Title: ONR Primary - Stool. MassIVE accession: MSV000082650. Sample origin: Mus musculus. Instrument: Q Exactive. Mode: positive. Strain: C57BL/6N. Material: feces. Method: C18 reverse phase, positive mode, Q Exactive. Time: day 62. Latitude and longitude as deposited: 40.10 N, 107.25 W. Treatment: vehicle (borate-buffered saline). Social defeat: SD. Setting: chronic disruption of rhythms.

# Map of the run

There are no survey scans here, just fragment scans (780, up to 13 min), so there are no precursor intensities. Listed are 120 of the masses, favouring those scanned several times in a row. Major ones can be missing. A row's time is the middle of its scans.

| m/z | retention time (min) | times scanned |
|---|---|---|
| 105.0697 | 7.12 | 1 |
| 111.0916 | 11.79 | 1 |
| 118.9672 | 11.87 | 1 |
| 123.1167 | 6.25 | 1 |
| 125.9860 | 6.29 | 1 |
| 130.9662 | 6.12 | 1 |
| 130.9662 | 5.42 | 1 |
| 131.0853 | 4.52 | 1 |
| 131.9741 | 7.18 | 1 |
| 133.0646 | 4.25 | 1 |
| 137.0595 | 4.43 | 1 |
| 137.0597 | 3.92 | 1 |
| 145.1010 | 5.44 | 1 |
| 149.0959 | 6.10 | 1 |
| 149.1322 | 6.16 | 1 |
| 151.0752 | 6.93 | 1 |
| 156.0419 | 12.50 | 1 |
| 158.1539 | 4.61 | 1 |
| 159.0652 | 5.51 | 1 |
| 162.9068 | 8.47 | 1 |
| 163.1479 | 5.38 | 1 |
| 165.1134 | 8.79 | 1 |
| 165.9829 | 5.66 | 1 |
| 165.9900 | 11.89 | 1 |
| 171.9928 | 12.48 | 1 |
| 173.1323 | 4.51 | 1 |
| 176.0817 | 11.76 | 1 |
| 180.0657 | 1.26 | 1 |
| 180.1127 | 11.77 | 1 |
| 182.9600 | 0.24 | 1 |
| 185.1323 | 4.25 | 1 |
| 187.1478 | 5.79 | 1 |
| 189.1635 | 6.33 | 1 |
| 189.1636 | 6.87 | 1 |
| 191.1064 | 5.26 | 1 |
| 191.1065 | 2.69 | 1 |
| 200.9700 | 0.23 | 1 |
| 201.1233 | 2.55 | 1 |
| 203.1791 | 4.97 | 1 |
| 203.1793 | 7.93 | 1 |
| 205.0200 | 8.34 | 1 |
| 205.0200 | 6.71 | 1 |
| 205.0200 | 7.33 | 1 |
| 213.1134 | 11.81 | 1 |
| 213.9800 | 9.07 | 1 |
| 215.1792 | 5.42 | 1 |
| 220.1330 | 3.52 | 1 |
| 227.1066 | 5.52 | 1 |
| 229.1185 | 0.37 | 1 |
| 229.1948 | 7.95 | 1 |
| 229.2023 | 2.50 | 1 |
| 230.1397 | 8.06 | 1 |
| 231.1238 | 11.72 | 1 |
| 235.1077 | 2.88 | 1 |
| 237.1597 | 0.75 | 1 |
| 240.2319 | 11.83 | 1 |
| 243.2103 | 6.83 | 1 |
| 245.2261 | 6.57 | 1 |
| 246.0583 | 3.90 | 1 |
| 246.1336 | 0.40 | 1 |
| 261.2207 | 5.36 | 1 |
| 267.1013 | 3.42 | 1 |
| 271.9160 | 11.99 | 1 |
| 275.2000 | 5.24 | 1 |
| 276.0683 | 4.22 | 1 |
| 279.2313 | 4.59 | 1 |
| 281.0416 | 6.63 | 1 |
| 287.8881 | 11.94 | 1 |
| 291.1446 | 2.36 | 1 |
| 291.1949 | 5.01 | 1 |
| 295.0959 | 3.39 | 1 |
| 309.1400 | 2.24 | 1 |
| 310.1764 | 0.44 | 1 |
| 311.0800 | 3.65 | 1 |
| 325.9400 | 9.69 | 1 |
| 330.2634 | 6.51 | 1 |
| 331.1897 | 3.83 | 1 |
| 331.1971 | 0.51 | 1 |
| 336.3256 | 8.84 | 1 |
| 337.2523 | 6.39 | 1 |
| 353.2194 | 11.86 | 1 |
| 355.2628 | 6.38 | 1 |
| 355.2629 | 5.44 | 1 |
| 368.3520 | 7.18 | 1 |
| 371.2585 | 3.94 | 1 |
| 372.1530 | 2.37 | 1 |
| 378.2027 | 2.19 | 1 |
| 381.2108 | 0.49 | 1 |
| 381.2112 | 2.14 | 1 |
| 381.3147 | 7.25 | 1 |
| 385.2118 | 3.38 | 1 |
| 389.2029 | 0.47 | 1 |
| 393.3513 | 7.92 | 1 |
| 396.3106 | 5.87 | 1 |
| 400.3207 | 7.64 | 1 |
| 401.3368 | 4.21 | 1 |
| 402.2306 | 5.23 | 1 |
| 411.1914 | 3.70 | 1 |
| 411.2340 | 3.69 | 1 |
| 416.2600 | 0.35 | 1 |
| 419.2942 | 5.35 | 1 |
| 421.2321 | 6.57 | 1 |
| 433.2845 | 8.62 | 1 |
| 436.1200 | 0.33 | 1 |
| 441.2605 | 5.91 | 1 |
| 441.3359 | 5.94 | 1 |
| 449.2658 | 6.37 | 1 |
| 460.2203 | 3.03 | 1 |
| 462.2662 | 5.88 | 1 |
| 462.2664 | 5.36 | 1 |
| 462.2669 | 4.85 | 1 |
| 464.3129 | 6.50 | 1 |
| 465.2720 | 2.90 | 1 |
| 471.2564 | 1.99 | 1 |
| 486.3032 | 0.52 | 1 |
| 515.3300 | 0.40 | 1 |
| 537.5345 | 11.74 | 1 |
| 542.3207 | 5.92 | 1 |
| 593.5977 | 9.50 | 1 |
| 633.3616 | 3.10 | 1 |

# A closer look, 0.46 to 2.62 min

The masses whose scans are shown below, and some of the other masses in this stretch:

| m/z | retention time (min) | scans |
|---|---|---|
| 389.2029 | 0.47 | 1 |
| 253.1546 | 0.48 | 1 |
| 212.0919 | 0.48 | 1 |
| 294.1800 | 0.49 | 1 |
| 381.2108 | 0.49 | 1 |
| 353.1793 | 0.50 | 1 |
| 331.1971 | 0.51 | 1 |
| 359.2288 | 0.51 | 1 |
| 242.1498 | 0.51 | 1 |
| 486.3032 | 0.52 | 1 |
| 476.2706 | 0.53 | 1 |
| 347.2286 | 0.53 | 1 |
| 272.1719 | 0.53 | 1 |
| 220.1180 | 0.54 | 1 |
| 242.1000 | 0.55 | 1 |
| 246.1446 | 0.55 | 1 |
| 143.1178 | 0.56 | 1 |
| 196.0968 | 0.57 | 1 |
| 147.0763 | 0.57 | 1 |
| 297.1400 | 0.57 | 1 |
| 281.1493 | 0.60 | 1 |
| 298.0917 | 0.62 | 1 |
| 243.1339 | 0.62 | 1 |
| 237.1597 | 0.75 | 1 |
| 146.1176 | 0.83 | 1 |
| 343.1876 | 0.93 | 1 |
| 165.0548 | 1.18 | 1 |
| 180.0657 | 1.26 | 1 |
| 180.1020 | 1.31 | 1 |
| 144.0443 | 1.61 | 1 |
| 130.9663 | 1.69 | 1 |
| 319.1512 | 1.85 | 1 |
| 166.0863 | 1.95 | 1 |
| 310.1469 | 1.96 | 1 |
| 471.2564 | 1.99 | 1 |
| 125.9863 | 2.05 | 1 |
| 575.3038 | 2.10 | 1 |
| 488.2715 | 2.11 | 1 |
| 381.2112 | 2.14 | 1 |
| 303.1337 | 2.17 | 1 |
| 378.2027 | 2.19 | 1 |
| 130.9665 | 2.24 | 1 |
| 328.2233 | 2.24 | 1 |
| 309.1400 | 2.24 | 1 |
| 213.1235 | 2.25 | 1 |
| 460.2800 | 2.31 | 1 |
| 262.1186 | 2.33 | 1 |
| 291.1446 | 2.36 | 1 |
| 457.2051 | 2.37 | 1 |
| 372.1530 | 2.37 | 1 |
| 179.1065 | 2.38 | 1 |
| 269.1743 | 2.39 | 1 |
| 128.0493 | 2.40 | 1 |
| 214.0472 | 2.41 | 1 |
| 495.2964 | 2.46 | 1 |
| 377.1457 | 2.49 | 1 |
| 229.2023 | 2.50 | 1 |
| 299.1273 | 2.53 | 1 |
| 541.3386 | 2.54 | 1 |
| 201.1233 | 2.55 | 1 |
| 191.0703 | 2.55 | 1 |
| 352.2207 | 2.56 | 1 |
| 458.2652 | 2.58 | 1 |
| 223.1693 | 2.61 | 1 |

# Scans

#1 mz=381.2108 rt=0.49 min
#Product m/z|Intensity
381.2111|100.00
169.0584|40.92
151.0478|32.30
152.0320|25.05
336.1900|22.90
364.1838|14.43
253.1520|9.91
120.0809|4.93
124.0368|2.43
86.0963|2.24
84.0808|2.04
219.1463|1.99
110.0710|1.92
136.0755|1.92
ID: C16H30N4NaO5+; most likely C16H30N4O5 as [M+Na]+. No structure assigned.
Peak assignments:
- 84.0808 C5H10N+
- 86.0963 C5H12N+
- 110.0710 C5H8N3+
- 120.0809 C8H10N+
- 124.0368 C4H7NNaO2+
- 136.0755 C8H10NO+
- 151.0478 C5H8N2NaO2+
- 152.0320 C5H7NNaO3+
- 169.0584 C5H10N2NaO3+
- 219.1463 C11H20N2NaO+ (C5H10N2O4 lost)
- 253.1520 C11H22N2NaO3+ (C5H8N2O2 lost)
- 336.1900 C15H27N3NaO4+ (CH3NO lost)
- 364.1838 C16H27N3NaO5+ (NH3 lost)
- 381.2111 precursor

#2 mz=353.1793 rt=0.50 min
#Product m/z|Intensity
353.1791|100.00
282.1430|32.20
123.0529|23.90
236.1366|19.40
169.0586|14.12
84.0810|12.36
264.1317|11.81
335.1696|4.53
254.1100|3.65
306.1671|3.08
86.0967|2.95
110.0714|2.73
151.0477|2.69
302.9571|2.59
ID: C14H26N4NaO5+; most likely C14H26N4O5 as [M+Na]+. No structure assigned.
Peak assignments:
- 84.0810 C5H10N+
- 86.0967 C5H12N+
- 110.0714 C5H8N3+
- 123.0529 C4H8N2NaO+
- 151.0477 C5H8N2NaO2+
- 169.0586 C5H10N2NaO3+ (C9H16N2O2 lost)
- 236.1366 C10H19N3NaO2+ (C4H7NO3 lost)
- 254.1100 C9H17N3NaO4+ (C5H9NO lost)
- 264.1317 C11H19N3NaO3+ (C3H7NO2 lost)
- 282.1430 C11H21N3NaO4+ (C3H5NO lost)
- 335.1696 C14H24N4NaO4+ (H2O lost)
- 353.1791 precursor

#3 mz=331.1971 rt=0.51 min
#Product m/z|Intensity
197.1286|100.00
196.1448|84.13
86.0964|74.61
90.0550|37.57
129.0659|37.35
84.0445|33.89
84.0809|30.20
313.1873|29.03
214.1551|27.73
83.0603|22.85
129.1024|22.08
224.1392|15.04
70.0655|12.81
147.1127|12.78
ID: Appears at about the same time as scan 2, and the two masses fit one molecule, C14H26N4O5, as [M+Na]+ there and [M+H]+ here. So this ion is probably C14H27N4O5+.
Chance of each structure for C14H26N4O5 [M+H]+:
- Gln-Leu-Ala, CC(C)CC(NC(=O)C(N)CCC(N)=O)C(=O)NC(C)C(=O)O, p=0.12
- Gln-Ile-Ala, CCC(C)C(NC(=O)C(N)CCC(N)=O)C(=O)NC(C)C(=O)O, p=0.05
- none of these, p=0.83
Peak assignments:
- 70.0655 C4H8N+
- 83.0603 C4H7N2+
- 84.0445 C4H6NO+
- 84.0809 C5H10N+
- 86.0964 C5H12N+
- 90.0550 C3H8NO2+
- 129.0659 C5H9N2O2+
- 129.1024 C6H13N2O+
- 147.1127 C6H15N2O2+ (C8H12N2O3 lost)
- 196.1448 C10H18N3O+ (C4H9NO4 lost)
- 197.1286 C10H17N2O2+ (C4H10N2O3 lost)
- 214.1551 C10H20N3O2+ (C4H7NO3 lost)
- 224.1392 C11H18N3O2+ (C3H9NO3 lost)
- 313.1873 C14H25N4O4+ (H2O lost)

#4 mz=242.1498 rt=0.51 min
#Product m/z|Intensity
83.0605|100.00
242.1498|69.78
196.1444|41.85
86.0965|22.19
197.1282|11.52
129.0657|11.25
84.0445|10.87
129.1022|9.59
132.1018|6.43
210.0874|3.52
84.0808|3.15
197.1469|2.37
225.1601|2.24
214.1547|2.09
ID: Composition C11H20N3O3+; not identified further. Likely class: Carboxylic acids and derivatives.
Peak assignments:
- 83.0605 C4H7N2+ (C7H13NO3 lost)
- 84.0445 C4H6NO+ (C7H14N2O2 lost)
- 86.0965 C5H12N+ (C6H8N2O3 lost)
- 129.0657 C5H9N2O2+ (C6H11NO lost)
- 129.1022 C6H13N2O+ (C5H7NO2 lost)
- 132.1018 C6H14NO2+ (C5H6N2O lost)
- 196.1444 C10H18N3O+ (CH2O2 lost)
- 197.1282 C10H17N2O2+ (CH3NO lost)
- 242.1498 precursor

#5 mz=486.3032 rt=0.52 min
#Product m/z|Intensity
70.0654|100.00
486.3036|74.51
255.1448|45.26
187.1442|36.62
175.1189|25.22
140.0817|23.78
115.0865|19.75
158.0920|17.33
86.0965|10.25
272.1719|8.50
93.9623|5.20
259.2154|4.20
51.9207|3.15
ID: C21H40N7O6+; most likely C21H39N7O6 as [M+H]+. No structure assigned. Likely class: Polypeptides.
Peak assignments:
- 70.0654 C4H8N+
- 86.0965 C5H12N+
- 115.0865 C5H11N2O+
- 140.0817 C6H10N3O+
- 158.0920 C6H12N3O2+
- 175.1189 C6H15N4O2+
- 187.1442 C9H19N2O2+
- 255.1448 C11H19N4O3+
- 272.1719 C11H22N5O3+
- 486.3036 precursor

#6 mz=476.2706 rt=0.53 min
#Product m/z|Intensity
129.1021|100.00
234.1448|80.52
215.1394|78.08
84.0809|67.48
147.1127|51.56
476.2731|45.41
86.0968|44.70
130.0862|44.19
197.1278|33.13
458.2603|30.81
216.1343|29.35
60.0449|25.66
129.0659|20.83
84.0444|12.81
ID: C20H38N5O8+; most likely C20H37N5O8 as [M+H]+. No structure assigned. Likely class: Polypeptides.
Chance of each structure for C20H37N5O8 [M+H]+:
- CCC(C)C(NC(=O)C(N)CCC(=O)O)C(=O)NC(CO)C(=O)NC(CCCCN)C(=O)O (in silico), p=0.08
- CC(C)CC(NC(=O)C(N)CCC(=O)O)C(=O)NC(CO)C(=O)NC(CCCCN)C(=O)O (in silico), p=0.04
- none of these, p=0.88
Peak assignments:
- 60.0449 C2H6NO+
- 84.0444 C4H6NO+
- 84.0809 C5H10N+
- 86.0968 C5H12N+
- 129.0659 C5H9N2O2+
- 129.1021 C6H13N2O+
- 130.0862 C6H12NO2+
- 147.1127 C6H15N2O2+
- 197.1278 C10H17N2O2+
- 215.1394 C10H19N2O3+
- 216.1343 C9H18N3O3+
- 234.1448 C9H20N3O4+
- 458.2603 C20H36N5O7+ (H2O lost)
- 476.2731 precursor

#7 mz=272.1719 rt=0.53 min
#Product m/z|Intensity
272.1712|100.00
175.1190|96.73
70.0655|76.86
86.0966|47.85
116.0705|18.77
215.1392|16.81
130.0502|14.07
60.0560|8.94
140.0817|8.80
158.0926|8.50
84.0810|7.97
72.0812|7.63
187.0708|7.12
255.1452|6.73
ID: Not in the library, but it fragments like 2-(2-amino-5-carbamimidamidopentanamido)-3-methylpentanoic acid (CCC(C)C(NC(=O)C(N)CCCN=C(N)N)C(=O)O) offset by -16.0313 = -CH4. Ion C11H22N5O3+, neutral C11H21N5O3. Treat the relationship as a lead only.
Peak assignments:
- 70.0655 C4H8N+
- 72.0812 C4H10N+
- 84.0810 C5H10N+ (C6H12N4O3 lost)
- 86.0966 C5H12N+ (C6H10N4O3 lost)
- 116.0705 C5H10NO2+ (C6H12N4O lost)
- 140.0817 C6H10N3O+ (C5H12N2O2 lost)
- 158.0926 C6H12N3O2+ (C5H10N2O lost)
- 175.1190 C6H15N4O2+ (C5H7NO lost)
- 255.1452 C11H19N4O3+ (NH3 lost)
- 272.1712 precursor

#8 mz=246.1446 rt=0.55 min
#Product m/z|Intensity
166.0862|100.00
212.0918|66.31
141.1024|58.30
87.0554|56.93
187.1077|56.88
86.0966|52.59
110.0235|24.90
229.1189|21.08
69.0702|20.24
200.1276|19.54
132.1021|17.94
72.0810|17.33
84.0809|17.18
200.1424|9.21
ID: C10H20N3O4+; most likely C10H19N3O4 as [M+H]+. No structure assigned. Likely class: Carboxylic acids and derivatives.
Chance of each structure for C10H19N3O4 [M+H]+:
- Asparaginyl-Isoleucine, CCC(C)C(NC(=O)C(N)CC(N)=O)C(=O)O, p=0.18
- Asn-Leu, CC(C)CC(NC(=O)C(N)CC(N)=O)C(=O)O, p=0.04
- none of these, p=0.78
Peak assignments:
- 69.0702 C5H9+ (C5H11N3O4 lost)
- 72.0810 C4H10N+ (C6H10N2O4 lost)
- 84.0809 C5H10N+ (C5H10N2O4 lost)
- 86.0966 C5H12N+ (C5H8N2O4 lost)
- 87.0554 C3H7N2O+ (C7H13NO3 lost)
- 110.0235 C5H4NO2+
- 132.1021 C6H14NO2+ (C4H6N2O2 lost)
- 141.1024 C7H13N2O+ (C3H7NO3 lost)
- 166.0862 C9H12NO2+
- 187.1077 C8H15N2O3+ (C2H5NO lost)
- 229.1189 C10H17N2O4+ (NH3 lost)

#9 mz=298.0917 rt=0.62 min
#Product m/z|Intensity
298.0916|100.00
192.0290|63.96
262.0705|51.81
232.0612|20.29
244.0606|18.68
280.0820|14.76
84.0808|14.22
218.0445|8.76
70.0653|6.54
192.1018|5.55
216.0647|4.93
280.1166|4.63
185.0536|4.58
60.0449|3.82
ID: C13H16NO7+; most likely C13H15NO7 as [M+H]+. No structure assigned.
Peak assignments:
- 60.0449 C2H6NO+
- 70.0653 C4H8N+
- 84.0808 C5H10N+
- 192.0290 C9H6NO4+ (C4H10O3 lost)
- 192.1018 C11H14NO2+ (C2H2O5 lost)
- 216.0647 C12H10NO3+
- 218.0445 C11H8NO4+
- 232.0612 C12H10NO4+
- 244.0606 C13H10NO4+ (3 H2O lost)
- 262.0705 C13H12NO5+ (2 H2O lost)
- 280.0820 C13H14NO6+ (H2O lost)
- 298.0916 precursor

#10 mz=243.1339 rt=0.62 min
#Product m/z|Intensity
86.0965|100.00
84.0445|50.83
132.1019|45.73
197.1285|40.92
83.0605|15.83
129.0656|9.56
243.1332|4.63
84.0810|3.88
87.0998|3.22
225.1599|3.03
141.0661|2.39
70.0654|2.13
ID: Composition C11H19N2O4+; not identified further. Likely class: Carboxylic acids and derivatives.
Peak assignments:
- 83.0605 C4H7N2+ (C7H12O4 lost)
- 84.0445 C4H6NO+ (C7H13NO3 lost)
- 86.0965 C5H12N+ (C6H7NO4 lost)
- 129.0656 C5H9N2O2+ (C6H10O2 lost)
- 132.1019 C6H14NO2+ (C5H5NO2 lost)
- 197.1285 C10H17N2O2+ (CH2O2 lost)
- 243.1332 precursor

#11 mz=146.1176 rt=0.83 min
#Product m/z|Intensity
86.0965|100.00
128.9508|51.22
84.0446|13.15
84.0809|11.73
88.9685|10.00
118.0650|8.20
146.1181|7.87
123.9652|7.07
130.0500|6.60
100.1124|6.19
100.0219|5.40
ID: Composition C7H16NO2+; not identified further. Likely class: Carboxylic acids and derivatives.
Peak assignments:
- 84.0446 C4H6NO+
- 84.0809 C5H10N+ (C2H6O2 lost)
- 86.0965 C5H12N+ (C2H4O2 lost)
- 100.1124 C6H14N+ (CH2O2 lost)
- 146.1181 precursor

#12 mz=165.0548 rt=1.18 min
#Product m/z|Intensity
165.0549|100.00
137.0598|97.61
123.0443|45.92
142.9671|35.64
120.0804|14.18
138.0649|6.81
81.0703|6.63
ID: Neutral losses: CO to 137.0598, C2H2O to 123.0443. By mass alone: 123.0443 C7H7O2+. No formula scored well. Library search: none.

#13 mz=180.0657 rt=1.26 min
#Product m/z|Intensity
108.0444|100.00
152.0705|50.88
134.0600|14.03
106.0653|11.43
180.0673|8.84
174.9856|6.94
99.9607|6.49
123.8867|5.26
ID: Composition C9H10NO3+; not identified further.
Chance of each structure:
- 2-[2-formyl-5-(hydroxymethyl)pyrrol-1-yl]propanoic acid, CC(C(=O)O)n1c(C=O)ccc1CO as [M+H-H2O]+ (in silico), p=0.17
- CC1C(=O)OCc2ccc(C=O)n21 as [M+H]+, p=0.04
- none of these, p=0.79
Peak assignments:
- 106.0653 C7H8N+ (C2H2O3 lost)
- 108.0444 C6H6NO+ (C3H4O2 lost)
- 134.0600 C8H8NO+ (CH2O2 lost)
- 152.0705 C8H10NO2+ (CO lost)
- 180.0673 precursor

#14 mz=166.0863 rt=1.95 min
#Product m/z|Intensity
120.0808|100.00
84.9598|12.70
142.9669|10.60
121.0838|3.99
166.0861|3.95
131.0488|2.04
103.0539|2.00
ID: Tentatively Phenylalanine, NC(Cc1ccccc1)C(=O)O or a related isomer (C9H11NO2, [M+H]+). Likely class: Carboxylic acids and derivatives.
Chance of each structure for C9H11NO2 [M+H]+:
- Phenylalanine, NC(Cc1ccccc1)C(=O)O, p=0.45
- none of these, p=0.55
Peak assignments:
- 120.0808 C8H10N+ (CH2O2 lost)
- 166.0861 precursor

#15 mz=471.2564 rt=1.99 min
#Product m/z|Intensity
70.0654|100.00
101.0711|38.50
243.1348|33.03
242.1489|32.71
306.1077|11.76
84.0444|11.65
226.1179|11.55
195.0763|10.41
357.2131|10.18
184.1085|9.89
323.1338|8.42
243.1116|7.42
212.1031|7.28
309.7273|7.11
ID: C20H35N6O7+; most likely C20H34N6O7 as [M+H]+. No structure assigned.
Chance of each structure for C20H34N6O7 [M+H]+:
- CC(C)CC(NC(=O)C(CCC(N)=O)NC(=O)C1CCCN1C(=O)C(N)CC(N)=O)C(=O)O (in silico), p=0.09
- CCC(C)C(NC(=O)C(CCC(N)=O)NC(=O)C1CCCN1C(=O)C(N)CC(N)=O)C(=O)O (in silico), p=0.04
- none of these, p=0.87
Peak assignments:
- 70.0654 C4H8N+
- 84.0444 C4H6NO+
- 101.0711 C4H9N2O+
- 184.1085 C8H14N3O2+
- 195.0763 C9H11N2O3+
- 212.1031 C9H14N3O3+
- 226.1179 C10H16N3O3+
- 323.1338 C14H19N4O5+ (C6H16N2O2 lost)
- 357.2131 C16H29N4O5+ (C4H6N2O2 lost)

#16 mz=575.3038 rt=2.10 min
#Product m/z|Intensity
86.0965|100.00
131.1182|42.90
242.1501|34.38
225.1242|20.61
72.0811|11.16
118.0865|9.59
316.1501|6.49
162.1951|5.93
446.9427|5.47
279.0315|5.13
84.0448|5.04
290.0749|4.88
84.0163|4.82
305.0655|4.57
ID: C24H43N6O10+; most likely C24H42N6O10 as [M+H]+. No structure assigned. Likely class: Carboxylic acids and derivatives.
Peak assignments:
- 72.0811 C4H10N+
- 84.0448 C4H6NO+
- 86.0965 C5H12N+
- 118.0865 C5H12NO2+
- 131.1182 C6H15N2O+
- 225.1242 C11H17N2O3+
- 242.1501 C11H20N3O3+
- 305.0655 C15H13O7+
- 316.1501 C13H22N3O6+

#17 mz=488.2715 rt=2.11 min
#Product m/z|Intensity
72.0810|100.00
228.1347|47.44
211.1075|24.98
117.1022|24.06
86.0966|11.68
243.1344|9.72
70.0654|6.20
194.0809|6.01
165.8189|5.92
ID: Composition C21H38N5O8+; not identified further.
Peak assignments:
- 70.0654 C4H8N+
- 72.0810 C4H10N+
- 86.0966 C5H12N+
- 117.1022 C5H13N2O+
- 194.0809 C10H12NO3+
- 211.1075 C10H15N2O3+
- 228.1347 C10H18N3O3+
- 243.1344 C11H19N2O4+

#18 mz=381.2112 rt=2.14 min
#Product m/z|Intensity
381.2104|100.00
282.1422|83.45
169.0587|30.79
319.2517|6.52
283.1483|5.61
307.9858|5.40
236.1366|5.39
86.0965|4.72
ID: C16H30N4NaO5+; most likely C16H30N4O5 as [M+Na]+. No structure assigned.
Peak assignments:
- 86.0965 C5H12N+
- 169.0587 C5H10N2NaO3+
- 236.1366 C10H19N3NaO2+ (C6H11NO3 lost)
- 282.1422 C11H21N3NaO4+ (C5H9NO lost)
- 381.2104 precursor

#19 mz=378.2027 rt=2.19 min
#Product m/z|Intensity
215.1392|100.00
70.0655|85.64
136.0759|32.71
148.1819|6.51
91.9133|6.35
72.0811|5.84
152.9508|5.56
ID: Tentatively Tyr-Pro-Val, CC(C)C(NC(=O)C1CCCN1C(=O)C(N)Cc1ccc(O)cc1)C(=O)O or a related isomer (C19H27N3O5, [M+H]+). Likely class: Carboxylic acids and derivatives.
Peak assignments:
- 70.0655 C4H8N+
- 72.0811 C4H10N+
- 136.0759 C8H10NO+
- 215.1392 C10H19N2O3+ (C9H9NO2 lost)

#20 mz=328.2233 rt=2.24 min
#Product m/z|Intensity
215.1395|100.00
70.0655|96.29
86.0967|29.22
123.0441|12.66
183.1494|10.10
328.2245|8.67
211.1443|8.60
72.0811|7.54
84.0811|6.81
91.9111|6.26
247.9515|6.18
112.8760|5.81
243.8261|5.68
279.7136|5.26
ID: C16H30N3O4+; most likely C16H29N3O4 as [M+H]+. No structure assigned.
Chance of each structure for C16H29N3O4 [M+H]+:
- Ile-Pro-Val, CCC(C)C(N)C(=O)N1CCCC1C(=O)NC(C(=O)O)C(C)C, p=0.28
- Leu-Pro-Val, CC(C)CC(N)C(=O)N1CCCC1C(=O)NC(C(=O)O)C(C)C, p=0.10
- CCC(C)C(NC(=O)C1CCCN1C(=O)C(N)C(C)C)C(=O)O, p=0.03
- none of these, p=0.59
Peak assignments:
- 70.0655 C4H8N+
- 72.0811 C4H10N+
- 84.0811 C5H10N+
- 86.0967 C5H12N+
- 123.0441 C7H7O2+
- 183.1494 C10H19N2O+ (C6H11NO3 lost)
- 211.1443 C11H19N2O2+ (C5H11NO2 lost)
- 215.1395 C10H19N2O3+ (C6H11NO lost)
- 328.2245 precursor

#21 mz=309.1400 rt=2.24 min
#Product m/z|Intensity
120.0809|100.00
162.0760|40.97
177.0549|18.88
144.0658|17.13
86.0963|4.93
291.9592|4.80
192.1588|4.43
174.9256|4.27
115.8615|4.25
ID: By mass alone: 144.0658 C6H10NO3+, 120.0809 C8H10N+. Ranked ion formulas (unconfirmed): C10H21N4O7+ 0.49. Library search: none.

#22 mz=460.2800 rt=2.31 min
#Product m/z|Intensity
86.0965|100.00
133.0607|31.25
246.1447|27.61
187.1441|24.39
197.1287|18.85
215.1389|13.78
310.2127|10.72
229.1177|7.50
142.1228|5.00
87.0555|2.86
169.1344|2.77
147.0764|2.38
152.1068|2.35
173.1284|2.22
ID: Tentative composition C23H43NO6P+. This spectrum alone may not be enough to confirm it.

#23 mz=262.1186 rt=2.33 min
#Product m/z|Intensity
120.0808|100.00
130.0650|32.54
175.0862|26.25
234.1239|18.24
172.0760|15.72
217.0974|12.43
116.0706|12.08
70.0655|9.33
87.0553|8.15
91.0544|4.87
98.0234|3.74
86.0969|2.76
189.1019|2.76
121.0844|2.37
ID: C13H16N3O3+; most likely C13H15N3O3 as [M+H]+. No structure assigned. Likely class: Carboxylic acids and derivatives.
Chance of each structure:
- 2-[(2S,5S)-5-benzyl-3,6-dioxopiperazin-2-yl]acetamide, NC(=O)CC1NC(=O)C(Cc2ccccc2)NC1=O as [M+H]+ (in silico), p=0.15
- asparaginyl-phenylalanine, NC(=O)CC(N)C(=O)NC(Cc1ccccc1)C(=O)O as [M+H-H2O]+, p=0.08
- none of these, p=0.77
Peak assignments:
- 70.0655 C4H8N+ (C9H8N2O3 lost)
- 87.0553 C3H7N2O+ (C10H9NO2 lost)
- 91.0544 C7H7+ (C6H9N3O3 lost)
- 116.0706 C5H10NO2+ (C8H6N2O lost)
- 120.0808 C8H10N+ (C5H6N2O3 lost)
- 130.0650 C9H8N+ (C4H8N2O3 lost)
- 172.0760 C11H10NO+ (C2H6N2O2 lost)
- 175.0862 C10H11N2O+ (C3H5NO2 lost)
- 217.0974 C12H13N2O2+ (CH3NO lost)
- 234.1239 C12H16N3O2+ (CO lost)

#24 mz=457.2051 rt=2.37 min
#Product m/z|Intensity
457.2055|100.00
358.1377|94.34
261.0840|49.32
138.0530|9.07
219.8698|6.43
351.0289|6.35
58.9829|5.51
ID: C21H30N4NaO6+; most likely C21H30N4O6 as [M+Na]+. No structure assigned. Likely class: Polypeptides.
Peak assignments:
- 138.0530 C5H9NNaO2+
- 358.1377 C16H21N3NaO5+ (C5H9NO lost)
- 457.2055 precursor

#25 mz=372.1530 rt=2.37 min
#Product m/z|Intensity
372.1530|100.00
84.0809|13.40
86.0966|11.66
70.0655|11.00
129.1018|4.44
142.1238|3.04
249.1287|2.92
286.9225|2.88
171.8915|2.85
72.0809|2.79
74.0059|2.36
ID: Tentative composition C17H23N3NaO5+. This ion alone may not settle the call.
Peak assignments:
- 70.0655 C4H8N+
- 72.0809 C4H10N+
- 84.0809 C5H10N+
- 86.0966 C5H12N+
- 129.1018 C6H13N2O+
- 372.1530 precursor

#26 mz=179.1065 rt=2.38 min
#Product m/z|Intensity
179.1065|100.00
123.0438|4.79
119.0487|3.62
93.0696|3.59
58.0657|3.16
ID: C11H15O2+; most likely C11H14O2 as [M+H]+. No structure assigned.
Chance of each structure for C11H14O2 [M+H]+:
- Butyl benzoate, CCCCOC(=O)c1ccccc1, p=0.28
- Isobutyl benzoate, CC(C)COC(=O)c1ccccc1, p=0.04
- 4-(3-methylbut-2-enyl)benzene-1,2-diol, CC(C)=CCc1ccc(O)c(O)c1, p=0.03
- none of these, p=0.65
Peak assignments:
- 93.0696 C7H9+ (C4H6O2 lost)
- 119.0487 C8H7O+ (C3H8O lost)
- 123.0438 C7H7O2+ (C4H8 lost)
- 179.1065 precursor

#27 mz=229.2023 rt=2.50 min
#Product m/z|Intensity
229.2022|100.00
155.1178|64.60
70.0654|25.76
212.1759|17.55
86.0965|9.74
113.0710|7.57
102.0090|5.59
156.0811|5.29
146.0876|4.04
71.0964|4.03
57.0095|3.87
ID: C11H25N4O+; most likely C11H24N4O as [M+H]+. No structure assigned.
Chance of each structure for C11H24N4O [M+H]+:
- NCCCNCCCCN1CCCNC1=O (in silico), p=0.15
- N-(3-aminopropyl)-N'-(3-isocyanatopropyl)butane-1,4-diamine, NCCCNCCCCNCCCN=C=O, p=0.03
- none of these, p=0.82
Peak assignments:
- 70.0654 C4H8N+ (C7H17N3O lost)
- 86.0965 C5H12N+ (C6H13N3O lost)
- 113.0710 C5H9N2O+ (C6H16N2 lost)
- 155.1178 C8H15N2O+ (C3H10N2 lost)
- 212.1759 C11H22N3O+ (NH3 lost)
- 229.2022 precursor

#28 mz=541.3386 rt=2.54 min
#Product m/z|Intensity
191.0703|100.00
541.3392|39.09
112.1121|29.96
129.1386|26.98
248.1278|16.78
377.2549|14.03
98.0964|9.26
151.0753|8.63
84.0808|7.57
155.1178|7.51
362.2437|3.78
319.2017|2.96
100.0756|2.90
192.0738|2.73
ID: C30H45N4O5+; most likely C30H44N4O5 as [M+H]+. No structure assigned.
Peak assignments:
- 84.0808 C5H10N+
- 98.0964 C6H12N+
- 112.1121 C7H14N+
- 129.1386 C7H17N2+
- 151.0753 C9H11O2+
- 155.1178 C8H15N2O+
- 191.0703 C11H11O3+
- 248.1278 C14H18NO3+
- 377.2549 C20H33N4O3+ (C10H12O2 lost)
- 541.3392 precursor

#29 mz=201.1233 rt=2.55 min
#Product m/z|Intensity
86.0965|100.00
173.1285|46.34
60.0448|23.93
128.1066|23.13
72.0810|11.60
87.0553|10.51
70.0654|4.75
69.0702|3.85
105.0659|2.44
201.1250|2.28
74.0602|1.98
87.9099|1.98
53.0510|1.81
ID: Composition C9H17N2O3+; not identified further. Likely class: Carboxylic acids and derivatives.
Peak assignments:
- 60.0448 C2H6NO+ (C7H11NO2 lost)
- 70.0654 C4H8N+ (C5H9NO3 lost)
- 72.0810 C4H10N+ (C5H7NO3 lost)
- 86.0965 C5H12N+ (C4H5NO3 lost)
- 87.0553 C3H7N2O+ (C6H10O2 lost)
- 128.1066 C7H14NO+ (C2H3NO2 lost)
- 173.1285 C8H17N2O2+ (CO lost)
- 201.1250 precursor

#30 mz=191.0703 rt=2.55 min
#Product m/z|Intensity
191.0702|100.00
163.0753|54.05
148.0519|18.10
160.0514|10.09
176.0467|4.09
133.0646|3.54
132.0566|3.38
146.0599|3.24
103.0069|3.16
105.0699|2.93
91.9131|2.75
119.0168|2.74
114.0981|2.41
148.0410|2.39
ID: Composition C11H11O3+; not identified further. Likely class: Cinnamic acids and derivatives.
Peak assignments:
- 105.0699 C8H9+ (C3H2O3 lost)
- 133.0646 C9H9O+ (C2H2O2 lost)
- 148.0519 C9H8O2+•
- 160.0514 C10H8O2+•
- 163.0753 C10H11O2+ (CO lost)
- 191.0702 precursor

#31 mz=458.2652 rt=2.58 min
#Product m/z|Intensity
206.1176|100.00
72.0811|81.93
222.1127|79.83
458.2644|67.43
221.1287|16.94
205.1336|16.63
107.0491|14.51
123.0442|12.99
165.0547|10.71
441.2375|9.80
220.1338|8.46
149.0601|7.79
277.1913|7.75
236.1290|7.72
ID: C25H36N3O5+; most likely C25H35N3O5 as [M+H]+. No structure assigned. Likely class: Phenols.
Chance of each structure for C25H35N3O5 [M+H]+:
- NCCCCN(CCCNC(=O)CCc1ccc(O)cc1)C(=O)CCc1ccc(O)c(O)c1 (in silico), p=0.10
- NCCCCN(CCCNC(=O)CCc1ccc(O)c(O)c1)C(=O)CCc1ccc(O)cc1 (in silico), p=0.06
- none of these, p=0.84
Peak assignments:
- 72.0811 C4H10N+
- 107.0491 C7H7O+
- 123.0442 C7H7O2+
- 149.0601 C9H9O2+
- 165.0547 C9H9O3+
- 205.1336 C12H17N2O+
- 206.1176 C12H16NO2+
- 220.1338 C13H18NO2+
- 221.1287 C12H17N2O2+
- 222.1127 C12H16NO3+
- 236.1290 C13H18NO3+
- 277.1913 C16H25N2O2+ (C9H11NO3 lost)
- 441.2375 C25H33N2O5+ (NH3 lost)
- 458.2644 precursor

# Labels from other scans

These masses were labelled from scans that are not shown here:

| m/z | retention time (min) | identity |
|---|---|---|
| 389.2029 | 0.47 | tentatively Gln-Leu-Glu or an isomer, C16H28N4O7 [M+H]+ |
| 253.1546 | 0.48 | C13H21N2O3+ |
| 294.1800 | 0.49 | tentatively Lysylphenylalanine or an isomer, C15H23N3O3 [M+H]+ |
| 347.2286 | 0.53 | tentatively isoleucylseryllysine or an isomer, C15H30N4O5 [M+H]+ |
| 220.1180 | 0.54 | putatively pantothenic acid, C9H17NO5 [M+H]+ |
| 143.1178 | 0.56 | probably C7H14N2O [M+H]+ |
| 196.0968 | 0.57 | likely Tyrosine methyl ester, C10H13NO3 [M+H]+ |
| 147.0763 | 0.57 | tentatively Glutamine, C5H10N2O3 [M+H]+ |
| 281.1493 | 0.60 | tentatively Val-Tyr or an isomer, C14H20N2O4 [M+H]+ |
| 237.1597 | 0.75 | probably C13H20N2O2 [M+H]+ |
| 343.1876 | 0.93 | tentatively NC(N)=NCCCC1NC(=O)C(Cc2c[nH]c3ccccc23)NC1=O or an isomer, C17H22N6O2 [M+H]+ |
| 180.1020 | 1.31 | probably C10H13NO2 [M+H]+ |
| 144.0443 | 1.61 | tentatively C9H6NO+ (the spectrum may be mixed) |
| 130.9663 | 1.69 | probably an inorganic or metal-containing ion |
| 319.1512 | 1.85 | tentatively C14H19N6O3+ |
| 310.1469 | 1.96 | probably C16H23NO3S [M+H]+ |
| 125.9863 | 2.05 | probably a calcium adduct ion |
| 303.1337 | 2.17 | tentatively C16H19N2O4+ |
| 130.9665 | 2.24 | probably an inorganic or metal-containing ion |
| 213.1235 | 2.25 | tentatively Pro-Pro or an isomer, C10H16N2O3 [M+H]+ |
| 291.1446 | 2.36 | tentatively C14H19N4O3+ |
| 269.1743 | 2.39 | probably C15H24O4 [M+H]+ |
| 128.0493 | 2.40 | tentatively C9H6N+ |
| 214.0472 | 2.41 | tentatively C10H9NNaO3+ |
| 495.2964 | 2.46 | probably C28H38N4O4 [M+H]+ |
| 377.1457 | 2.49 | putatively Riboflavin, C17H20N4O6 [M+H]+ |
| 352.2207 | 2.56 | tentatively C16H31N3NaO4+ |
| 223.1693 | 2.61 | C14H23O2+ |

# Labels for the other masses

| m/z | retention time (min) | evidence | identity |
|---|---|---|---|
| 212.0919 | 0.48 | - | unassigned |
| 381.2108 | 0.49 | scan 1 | probably C16H30N4O5 [M+Na]+ |
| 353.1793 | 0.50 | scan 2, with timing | probably [M+Na]+ of the molecule that gives 331.1971 (C14H26N4O5) |
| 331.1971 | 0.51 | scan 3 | probably C14H26N4O5 [M+H]+ |
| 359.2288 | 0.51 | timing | probably [M+H]+ of the molecule that gives 381.2108 (C16H30N4O5) |
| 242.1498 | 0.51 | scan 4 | C11H20N3O3+ |
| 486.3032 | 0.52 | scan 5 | probably C21H39N7O6 [M+H]+ |
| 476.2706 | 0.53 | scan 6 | probably C20H37N5O8 [M+H]+ |
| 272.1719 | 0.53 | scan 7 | C11H22N5O3+ |
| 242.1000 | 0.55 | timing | probably [M+Na]+ of the molecule that gives 220.1180 (putatively pantothenic acid) |
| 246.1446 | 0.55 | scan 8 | probably C10H19N3O4 [M+H]+ |
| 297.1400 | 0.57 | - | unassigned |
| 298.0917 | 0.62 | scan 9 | probably C13H15NO7 [M+H]+ |
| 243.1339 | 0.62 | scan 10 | C11H19N2O4+ |
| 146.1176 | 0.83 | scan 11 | C7H16NO2+ |
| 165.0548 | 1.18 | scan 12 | unassigned |
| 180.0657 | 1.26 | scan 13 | C9H10NO3+ |
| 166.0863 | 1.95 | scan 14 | tentatively Phenylalanine or an isomer, C9H11NO2 [M+H]+ |
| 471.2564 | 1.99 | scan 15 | probably C20H34N6O7 [M+H]+ |
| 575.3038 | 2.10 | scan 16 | probably C24H42N6O10 [M+H]+ |
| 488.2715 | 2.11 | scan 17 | C21H38N5O8+ |
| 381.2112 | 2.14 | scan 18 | probably C16H30N4O5 [M+Na]+ |
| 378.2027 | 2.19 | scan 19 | tentatively Tyr-Pro-Val or an isomer, C19H27N3O5 [M+H]+ |
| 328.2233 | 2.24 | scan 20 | probably C16H29N3O4 [M+H]+ |
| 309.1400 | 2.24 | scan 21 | unassigned |
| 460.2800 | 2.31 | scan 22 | tentatively C23H43NO6P+ |
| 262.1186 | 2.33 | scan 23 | probably C13H15N3O3 [M+H]+ |
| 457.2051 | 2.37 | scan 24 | probably C21H30N4O6 [M+Na]+ |
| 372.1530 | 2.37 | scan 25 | tentatively C17H23N3NaO5+ |
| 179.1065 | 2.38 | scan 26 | probably C11H14O2 [M+H]+ |
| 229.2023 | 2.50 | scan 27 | probably C11H24N4O [M+H]+ |
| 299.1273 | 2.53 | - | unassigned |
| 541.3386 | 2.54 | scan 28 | probably C30H44N4O5 [M+H]+ |
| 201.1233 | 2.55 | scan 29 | C9H17N2O3+ |
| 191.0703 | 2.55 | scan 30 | C11H11O3+ |
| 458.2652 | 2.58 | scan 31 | probably C25H35N3O5 [M+H]+ |

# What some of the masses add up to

- At 0.49 min, 2 masses probably come from one molecule, C16H30N4O5: 381.2108 [M+Na]+ and 359.2288 [M+H]+.
- At 0.51 min, 2 masses probably come from one molecule, C14H26N4O5: 331.1971 [M+H]+ and 353.1793 [M+Na]+.
- At 0.54 min, 2 masses probably come from one molecule, putatively pantothenic acid (C9H17NO5): 220.1180 [M+H]+ and 242.1000 [M+Na]+.